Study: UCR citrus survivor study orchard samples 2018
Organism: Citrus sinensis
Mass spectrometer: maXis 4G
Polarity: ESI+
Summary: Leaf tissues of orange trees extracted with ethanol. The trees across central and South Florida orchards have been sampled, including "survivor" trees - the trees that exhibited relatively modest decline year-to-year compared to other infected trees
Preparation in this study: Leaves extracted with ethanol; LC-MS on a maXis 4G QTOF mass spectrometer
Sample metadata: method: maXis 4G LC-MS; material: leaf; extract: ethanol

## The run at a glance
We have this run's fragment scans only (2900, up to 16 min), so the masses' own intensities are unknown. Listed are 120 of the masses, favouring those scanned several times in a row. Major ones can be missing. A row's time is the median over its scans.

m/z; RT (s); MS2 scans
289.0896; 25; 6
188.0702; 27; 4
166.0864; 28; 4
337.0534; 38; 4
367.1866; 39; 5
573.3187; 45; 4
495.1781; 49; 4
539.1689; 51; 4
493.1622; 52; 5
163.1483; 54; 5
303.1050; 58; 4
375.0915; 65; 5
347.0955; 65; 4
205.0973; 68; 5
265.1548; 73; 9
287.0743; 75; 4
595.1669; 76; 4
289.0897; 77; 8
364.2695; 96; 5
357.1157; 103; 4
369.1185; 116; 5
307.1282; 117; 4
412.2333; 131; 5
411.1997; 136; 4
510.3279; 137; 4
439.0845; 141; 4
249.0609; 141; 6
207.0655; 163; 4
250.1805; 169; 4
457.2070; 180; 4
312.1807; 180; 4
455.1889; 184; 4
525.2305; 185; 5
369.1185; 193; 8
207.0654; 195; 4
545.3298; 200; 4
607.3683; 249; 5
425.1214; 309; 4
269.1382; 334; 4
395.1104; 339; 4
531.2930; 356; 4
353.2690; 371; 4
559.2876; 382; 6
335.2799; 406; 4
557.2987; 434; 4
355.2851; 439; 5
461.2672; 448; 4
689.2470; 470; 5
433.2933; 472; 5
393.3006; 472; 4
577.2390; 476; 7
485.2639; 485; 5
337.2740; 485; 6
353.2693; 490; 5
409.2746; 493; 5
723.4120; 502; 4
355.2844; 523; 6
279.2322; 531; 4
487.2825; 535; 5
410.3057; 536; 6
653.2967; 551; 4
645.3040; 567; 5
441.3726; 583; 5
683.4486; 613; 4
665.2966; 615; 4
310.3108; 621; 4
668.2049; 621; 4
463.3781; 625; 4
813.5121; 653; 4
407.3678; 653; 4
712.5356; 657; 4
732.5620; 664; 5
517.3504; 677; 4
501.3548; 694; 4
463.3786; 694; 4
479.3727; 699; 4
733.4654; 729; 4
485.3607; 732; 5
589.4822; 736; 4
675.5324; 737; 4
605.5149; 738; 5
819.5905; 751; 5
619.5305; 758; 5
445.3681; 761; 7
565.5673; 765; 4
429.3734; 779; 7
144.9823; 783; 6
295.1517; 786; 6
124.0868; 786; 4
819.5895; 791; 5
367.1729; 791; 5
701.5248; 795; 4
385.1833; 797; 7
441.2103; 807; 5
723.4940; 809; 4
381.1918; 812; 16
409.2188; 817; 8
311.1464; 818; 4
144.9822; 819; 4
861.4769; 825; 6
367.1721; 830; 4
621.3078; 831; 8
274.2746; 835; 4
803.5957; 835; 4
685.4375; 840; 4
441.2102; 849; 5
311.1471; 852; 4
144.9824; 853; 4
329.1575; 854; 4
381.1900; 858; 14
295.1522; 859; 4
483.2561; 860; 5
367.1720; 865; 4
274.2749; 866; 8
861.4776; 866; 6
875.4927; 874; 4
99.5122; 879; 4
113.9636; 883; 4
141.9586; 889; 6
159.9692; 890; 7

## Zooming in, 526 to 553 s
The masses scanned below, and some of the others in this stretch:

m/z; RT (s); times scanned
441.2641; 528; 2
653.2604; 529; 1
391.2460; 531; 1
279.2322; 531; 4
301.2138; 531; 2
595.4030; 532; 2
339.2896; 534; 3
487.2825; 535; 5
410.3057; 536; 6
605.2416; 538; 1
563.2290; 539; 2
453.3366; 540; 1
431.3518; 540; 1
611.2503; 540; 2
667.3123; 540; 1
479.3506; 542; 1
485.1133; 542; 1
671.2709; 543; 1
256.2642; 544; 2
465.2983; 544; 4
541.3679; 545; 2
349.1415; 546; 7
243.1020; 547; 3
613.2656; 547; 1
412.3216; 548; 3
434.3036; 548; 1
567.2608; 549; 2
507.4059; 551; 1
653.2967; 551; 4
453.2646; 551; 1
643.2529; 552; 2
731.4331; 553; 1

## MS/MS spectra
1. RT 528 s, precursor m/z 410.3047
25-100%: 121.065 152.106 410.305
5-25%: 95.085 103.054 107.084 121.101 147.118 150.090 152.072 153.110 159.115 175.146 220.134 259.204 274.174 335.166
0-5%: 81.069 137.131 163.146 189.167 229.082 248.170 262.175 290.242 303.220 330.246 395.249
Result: Ion C27H40NO2+, likely [M+H]+ of C27H39NO2; structure open. A better scan would help confirm this. (p = 0.72).
Fragment ions:
- 410.305: precursor
- 220.134: C13H18NO2+
- 152.106: C9H14NO+
- 152.072: C8H10NO2+
- 150.090: C9H12NO+
- 121.101: C9H13+
- 121.065: C8H9O+
- 103.054: C8H7+
- 95.085: C7H11+
- 81.069: C6H9+

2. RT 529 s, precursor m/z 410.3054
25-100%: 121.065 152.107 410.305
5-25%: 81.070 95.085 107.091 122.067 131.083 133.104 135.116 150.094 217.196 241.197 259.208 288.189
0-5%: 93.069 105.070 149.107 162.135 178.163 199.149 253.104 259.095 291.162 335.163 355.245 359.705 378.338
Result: The ion is C27H40NO2+. (p = 0.99).
Fragment ions:
- 410.305: precursor
- 217.196: C16H25+
- 152.107: C9H14NO+
- 135.116: C10H15+
- 121.065: C8H9O+
- 105.070: C8H9+
- 95.085: C7H11+
- 81.070: C6H9+

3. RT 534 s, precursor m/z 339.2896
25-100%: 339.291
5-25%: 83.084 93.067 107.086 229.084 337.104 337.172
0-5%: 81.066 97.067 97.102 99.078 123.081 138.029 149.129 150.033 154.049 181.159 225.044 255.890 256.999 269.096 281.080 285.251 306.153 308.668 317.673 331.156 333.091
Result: The ion is C21H39O3+.

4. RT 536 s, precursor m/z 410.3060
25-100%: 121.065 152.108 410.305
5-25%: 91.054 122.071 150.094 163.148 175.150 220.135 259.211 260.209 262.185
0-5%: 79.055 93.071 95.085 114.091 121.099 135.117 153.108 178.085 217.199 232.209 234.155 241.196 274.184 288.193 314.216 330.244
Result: Ion formula probably C27H40NO2+. A better scan would help confirm this. (p = 0.83).
Fragment ions:
- 410.305: precursor
- 163.148: C12H19+
- 152.108: C9H14NO+
- 121.065: C8H9O+
- 91.054: C7H7+

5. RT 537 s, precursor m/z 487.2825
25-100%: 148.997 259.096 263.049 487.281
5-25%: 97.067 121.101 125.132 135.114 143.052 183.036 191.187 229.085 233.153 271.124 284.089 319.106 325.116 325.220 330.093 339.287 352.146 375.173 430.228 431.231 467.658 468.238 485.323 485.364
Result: Low-mass fragments fit 125.132 C9H17+, 121.101 C9H13+. No formula scored well. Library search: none.

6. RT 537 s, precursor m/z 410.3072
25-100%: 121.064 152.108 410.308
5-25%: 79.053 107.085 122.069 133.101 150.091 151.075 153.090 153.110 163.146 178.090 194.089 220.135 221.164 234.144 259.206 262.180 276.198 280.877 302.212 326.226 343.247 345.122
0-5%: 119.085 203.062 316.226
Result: Low-mass fragments fit 152.108 C9H14NO+, 133.101 C10H13+, 107.085 C8H11+. No formula scored well. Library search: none.

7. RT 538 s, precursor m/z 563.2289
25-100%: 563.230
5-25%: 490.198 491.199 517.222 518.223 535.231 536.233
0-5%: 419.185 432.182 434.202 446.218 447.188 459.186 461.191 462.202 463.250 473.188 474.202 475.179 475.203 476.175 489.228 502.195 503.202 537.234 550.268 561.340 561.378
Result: Ion formula probably C33H31N4O5+. (p = 0.69).
Fragment ions:
- 563.230: precursor
- 535.231: C32H31N4O4+ (CO lost)
- 517.222: C32H29N4O3+ (CH2O2 lost)
- 490.198: C30H26N4O3+•
- 489.228: C31H29N4O2+ (C2H2O3 lost)
- 475.203: C31H27N2O3+ (C2H4N2O2 lost)
- 474.202: C27H28N3O5+ (C6H3N lost)
- 473.188: C31H25N2O3+ (C2H6N2O2 lost)
- 463.250: C30H31N4O+ (C3O4 lost)
- 432.182: C26H26NO5+

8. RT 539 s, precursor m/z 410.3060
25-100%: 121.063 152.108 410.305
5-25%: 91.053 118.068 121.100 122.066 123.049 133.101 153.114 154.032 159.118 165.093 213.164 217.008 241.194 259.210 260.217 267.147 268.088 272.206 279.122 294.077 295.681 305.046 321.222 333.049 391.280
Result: Ion C27H40NO2+, likely [M+H]+ of C27H39NO2; structure open.

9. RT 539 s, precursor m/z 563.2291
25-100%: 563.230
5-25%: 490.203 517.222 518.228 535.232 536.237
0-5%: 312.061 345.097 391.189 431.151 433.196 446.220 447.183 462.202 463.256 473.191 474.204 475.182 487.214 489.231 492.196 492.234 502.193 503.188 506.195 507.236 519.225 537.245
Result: Ion formula probably C33H31N4O5+. (p = 0.58).
Fragment ions:
- 563.230: precursor
- 535.232: C32H31N4O4+ (CO lost)
- 517.222: C32H29N4O3+ (CH2O2 lost)
- 506.195: C32H28NO5+ (CH3N3 lost)
- 490.203: C32H28NO4+ (CH3N3O lost)
- 487.214: C31H27N4O2+ (C2H4O3 lost)
- 447.183: C28H23N4O2+
- 431.151: C27H19N4O2+
- 345.097: C19H13N4O3+
- 312.061: C15H10N3O5+

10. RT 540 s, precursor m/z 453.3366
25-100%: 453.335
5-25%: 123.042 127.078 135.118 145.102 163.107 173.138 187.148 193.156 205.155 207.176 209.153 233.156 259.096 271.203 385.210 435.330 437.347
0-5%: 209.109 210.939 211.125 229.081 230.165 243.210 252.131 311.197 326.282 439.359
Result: Ion formula probably C30H45O3+.

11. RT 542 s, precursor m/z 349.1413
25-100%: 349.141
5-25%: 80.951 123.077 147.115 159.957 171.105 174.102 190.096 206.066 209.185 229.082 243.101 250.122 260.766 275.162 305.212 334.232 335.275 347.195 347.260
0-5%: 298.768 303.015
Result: Ion formula probably C20H22NaO4+. A better scan would help confirm this.

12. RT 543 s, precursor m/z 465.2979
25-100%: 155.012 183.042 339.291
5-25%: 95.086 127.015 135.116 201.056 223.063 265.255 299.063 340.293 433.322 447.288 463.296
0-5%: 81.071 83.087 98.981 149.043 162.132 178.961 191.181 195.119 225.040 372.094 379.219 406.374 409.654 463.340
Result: Ion formula probably C23H46O7P+. A better scan would help confirm this.

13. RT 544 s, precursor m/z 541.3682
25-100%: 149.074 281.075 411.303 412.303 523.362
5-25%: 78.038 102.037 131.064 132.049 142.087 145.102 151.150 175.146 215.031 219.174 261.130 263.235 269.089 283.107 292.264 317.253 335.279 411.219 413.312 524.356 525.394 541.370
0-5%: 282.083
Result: Ion formula probably C29H53N2O5S+. (p = 0.58).
Fragment ions:
- 541.370: precursor
- 412.303: C27H42NS+
- 411.303: C23H43N2O2S+
- 411.219: C22H35O5S+
- 335.279: C18H39O5+
- 292.264: C19H34NO+
- 261.130: C16H21OS+
- 219.174: C15H23O+
- 149.074: C5H13N2OS+
- 145.102: C11H13+
- 131.064: C5H11N2S+
- 102.037: C4H8NS+

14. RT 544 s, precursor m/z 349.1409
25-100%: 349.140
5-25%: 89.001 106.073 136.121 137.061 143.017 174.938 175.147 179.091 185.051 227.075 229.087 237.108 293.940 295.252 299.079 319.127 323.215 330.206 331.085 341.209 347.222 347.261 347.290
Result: Ion formula probably C20H22NaO4+. A better scan would help confirm this.

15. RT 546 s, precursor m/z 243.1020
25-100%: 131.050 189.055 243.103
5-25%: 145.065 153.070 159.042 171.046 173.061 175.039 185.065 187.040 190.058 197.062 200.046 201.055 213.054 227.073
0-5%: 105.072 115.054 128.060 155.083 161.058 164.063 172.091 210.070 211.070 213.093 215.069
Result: The ion is C15H15O3+. (p = 1.00). Likely class: Coumarins and derivatives.
Fragment ions:
- 243.103: precursor
- 215.069: C13H11O3+ (C2H4 lost)
- 213.054: C13H9O3+ (C2H6 lost)
- 201.055: C12H9O3+ (C3H6 lost)
- 189.055: C11H9O3+ (C4H6 lost)
- 175.039: C10H7O3+ (C5H8 lost)
- 153.070: C12H9+ (C3H6O3 lost)
- 145.065: C10H9O+ (C5H6O2 lost)
- 131.050: C9H7O+
- 115.054: C9H7+

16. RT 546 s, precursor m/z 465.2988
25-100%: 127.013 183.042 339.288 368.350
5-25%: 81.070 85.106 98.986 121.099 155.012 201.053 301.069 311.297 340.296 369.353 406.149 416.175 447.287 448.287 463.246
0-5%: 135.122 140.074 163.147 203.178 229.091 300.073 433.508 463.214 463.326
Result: Ion formula probably C23H46O7P+. (p = 0.81). Likely class: Glycerophospholipids.
Fragment ions:
- 447.287: C23H44O6P+ (H2O lost)
- 339.288: C21H39O3+
- 201.053: C5H14O6P+
- 183.042: C5H12O5P+
- 163.147: C12H19+
- 81.070: C6H9+

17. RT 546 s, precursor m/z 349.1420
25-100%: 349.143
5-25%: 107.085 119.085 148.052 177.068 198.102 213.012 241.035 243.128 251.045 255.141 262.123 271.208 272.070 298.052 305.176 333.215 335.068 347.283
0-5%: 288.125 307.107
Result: Ion formula probably C20H22NaO4+. A better scan would help confirm this.

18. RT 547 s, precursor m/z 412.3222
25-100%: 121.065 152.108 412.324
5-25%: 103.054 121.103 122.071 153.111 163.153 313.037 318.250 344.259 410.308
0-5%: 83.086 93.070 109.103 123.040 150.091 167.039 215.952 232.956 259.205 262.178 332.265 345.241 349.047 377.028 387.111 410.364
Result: Low-mass fragments fit 121.065 C8H9O+, 103.054 C8H7+, 93.070 C7H9+. No formula scored well. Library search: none.

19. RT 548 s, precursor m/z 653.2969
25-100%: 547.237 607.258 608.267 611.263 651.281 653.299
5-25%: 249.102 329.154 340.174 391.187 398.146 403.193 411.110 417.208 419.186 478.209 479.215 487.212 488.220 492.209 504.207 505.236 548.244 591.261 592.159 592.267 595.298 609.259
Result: Ion formula probably C37H41N4O7+. (p = 0.58).
Fragment ions:
- 653.299: precursor
- 611.263: C35H37N3O7+•
- 609.259: C36H37N2O7+ (CH4N2 lost)
- 607.258: C35H35N4O6+ (C2H6O lost)
- 591.261: C35H35N4O5+ (C2H6O2 lost)
- 548.244: C35H34NO5+
- 547.237: C35H33NO5+•
- 504.207: C35H26N3O+
- 479.215: C27H31N2O6+
- 478.209: C27H30N2O6+•
- 417.208: C28H25N4+
- 398.146: C21H22N2O6+•
- 391.187: C20H27N2O6+
- 329.154: C23H21O2+
- 249.102: C16H13N2O+

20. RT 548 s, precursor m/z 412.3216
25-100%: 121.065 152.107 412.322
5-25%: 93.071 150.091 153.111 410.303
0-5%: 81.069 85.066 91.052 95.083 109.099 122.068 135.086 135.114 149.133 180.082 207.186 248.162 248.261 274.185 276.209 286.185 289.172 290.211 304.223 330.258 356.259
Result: The ion is C27H42NO2+. A better scan would help confirm this. (p = 0.97).
Fragment ions:
- 412.322: precursor
- 152.107: C9H14NO+
- 150.091: C9H12NO+
- 121.065: C8H9O+
- 93.071: C7H9+
- 81.069: C6H9+

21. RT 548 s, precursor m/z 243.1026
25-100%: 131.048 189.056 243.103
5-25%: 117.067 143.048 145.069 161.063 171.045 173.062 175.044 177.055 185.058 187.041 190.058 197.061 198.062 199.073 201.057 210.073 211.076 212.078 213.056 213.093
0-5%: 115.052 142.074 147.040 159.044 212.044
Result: The ion is C15H15O3+. A better scan would help confirm this.

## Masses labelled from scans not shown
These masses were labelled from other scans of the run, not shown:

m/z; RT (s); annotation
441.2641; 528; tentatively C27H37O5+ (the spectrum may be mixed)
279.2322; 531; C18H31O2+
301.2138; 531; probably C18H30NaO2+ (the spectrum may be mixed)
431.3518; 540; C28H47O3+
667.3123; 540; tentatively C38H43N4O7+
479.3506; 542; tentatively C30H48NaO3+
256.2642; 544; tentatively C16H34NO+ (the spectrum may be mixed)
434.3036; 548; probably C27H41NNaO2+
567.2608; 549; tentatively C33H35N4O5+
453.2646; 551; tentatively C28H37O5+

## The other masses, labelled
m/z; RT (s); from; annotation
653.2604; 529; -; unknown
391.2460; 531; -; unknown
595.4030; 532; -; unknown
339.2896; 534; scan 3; probably C21H39O3+
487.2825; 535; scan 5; unknown
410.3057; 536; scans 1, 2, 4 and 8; probably C27H39NO2 [M+H]+
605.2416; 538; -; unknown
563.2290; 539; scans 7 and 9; tentatively C33H31N4O5+
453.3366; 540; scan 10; tentatively C30H45O3+
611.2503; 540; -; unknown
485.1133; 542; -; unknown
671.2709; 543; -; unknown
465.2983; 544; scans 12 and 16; tentatively C23H46O7P+
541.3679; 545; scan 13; tentatively C29H53N2O5S+
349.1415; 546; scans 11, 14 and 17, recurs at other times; tentatively C20H22NaO4+ (perhaps background, or a peak's tail)
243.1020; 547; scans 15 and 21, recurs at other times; C15H15O3+ (perhaps background, or a peak's tail)
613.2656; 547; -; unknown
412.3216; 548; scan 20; probably C27H42NO2+
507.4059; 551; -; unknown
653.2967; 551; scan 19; tentatively C37H41N4O7+
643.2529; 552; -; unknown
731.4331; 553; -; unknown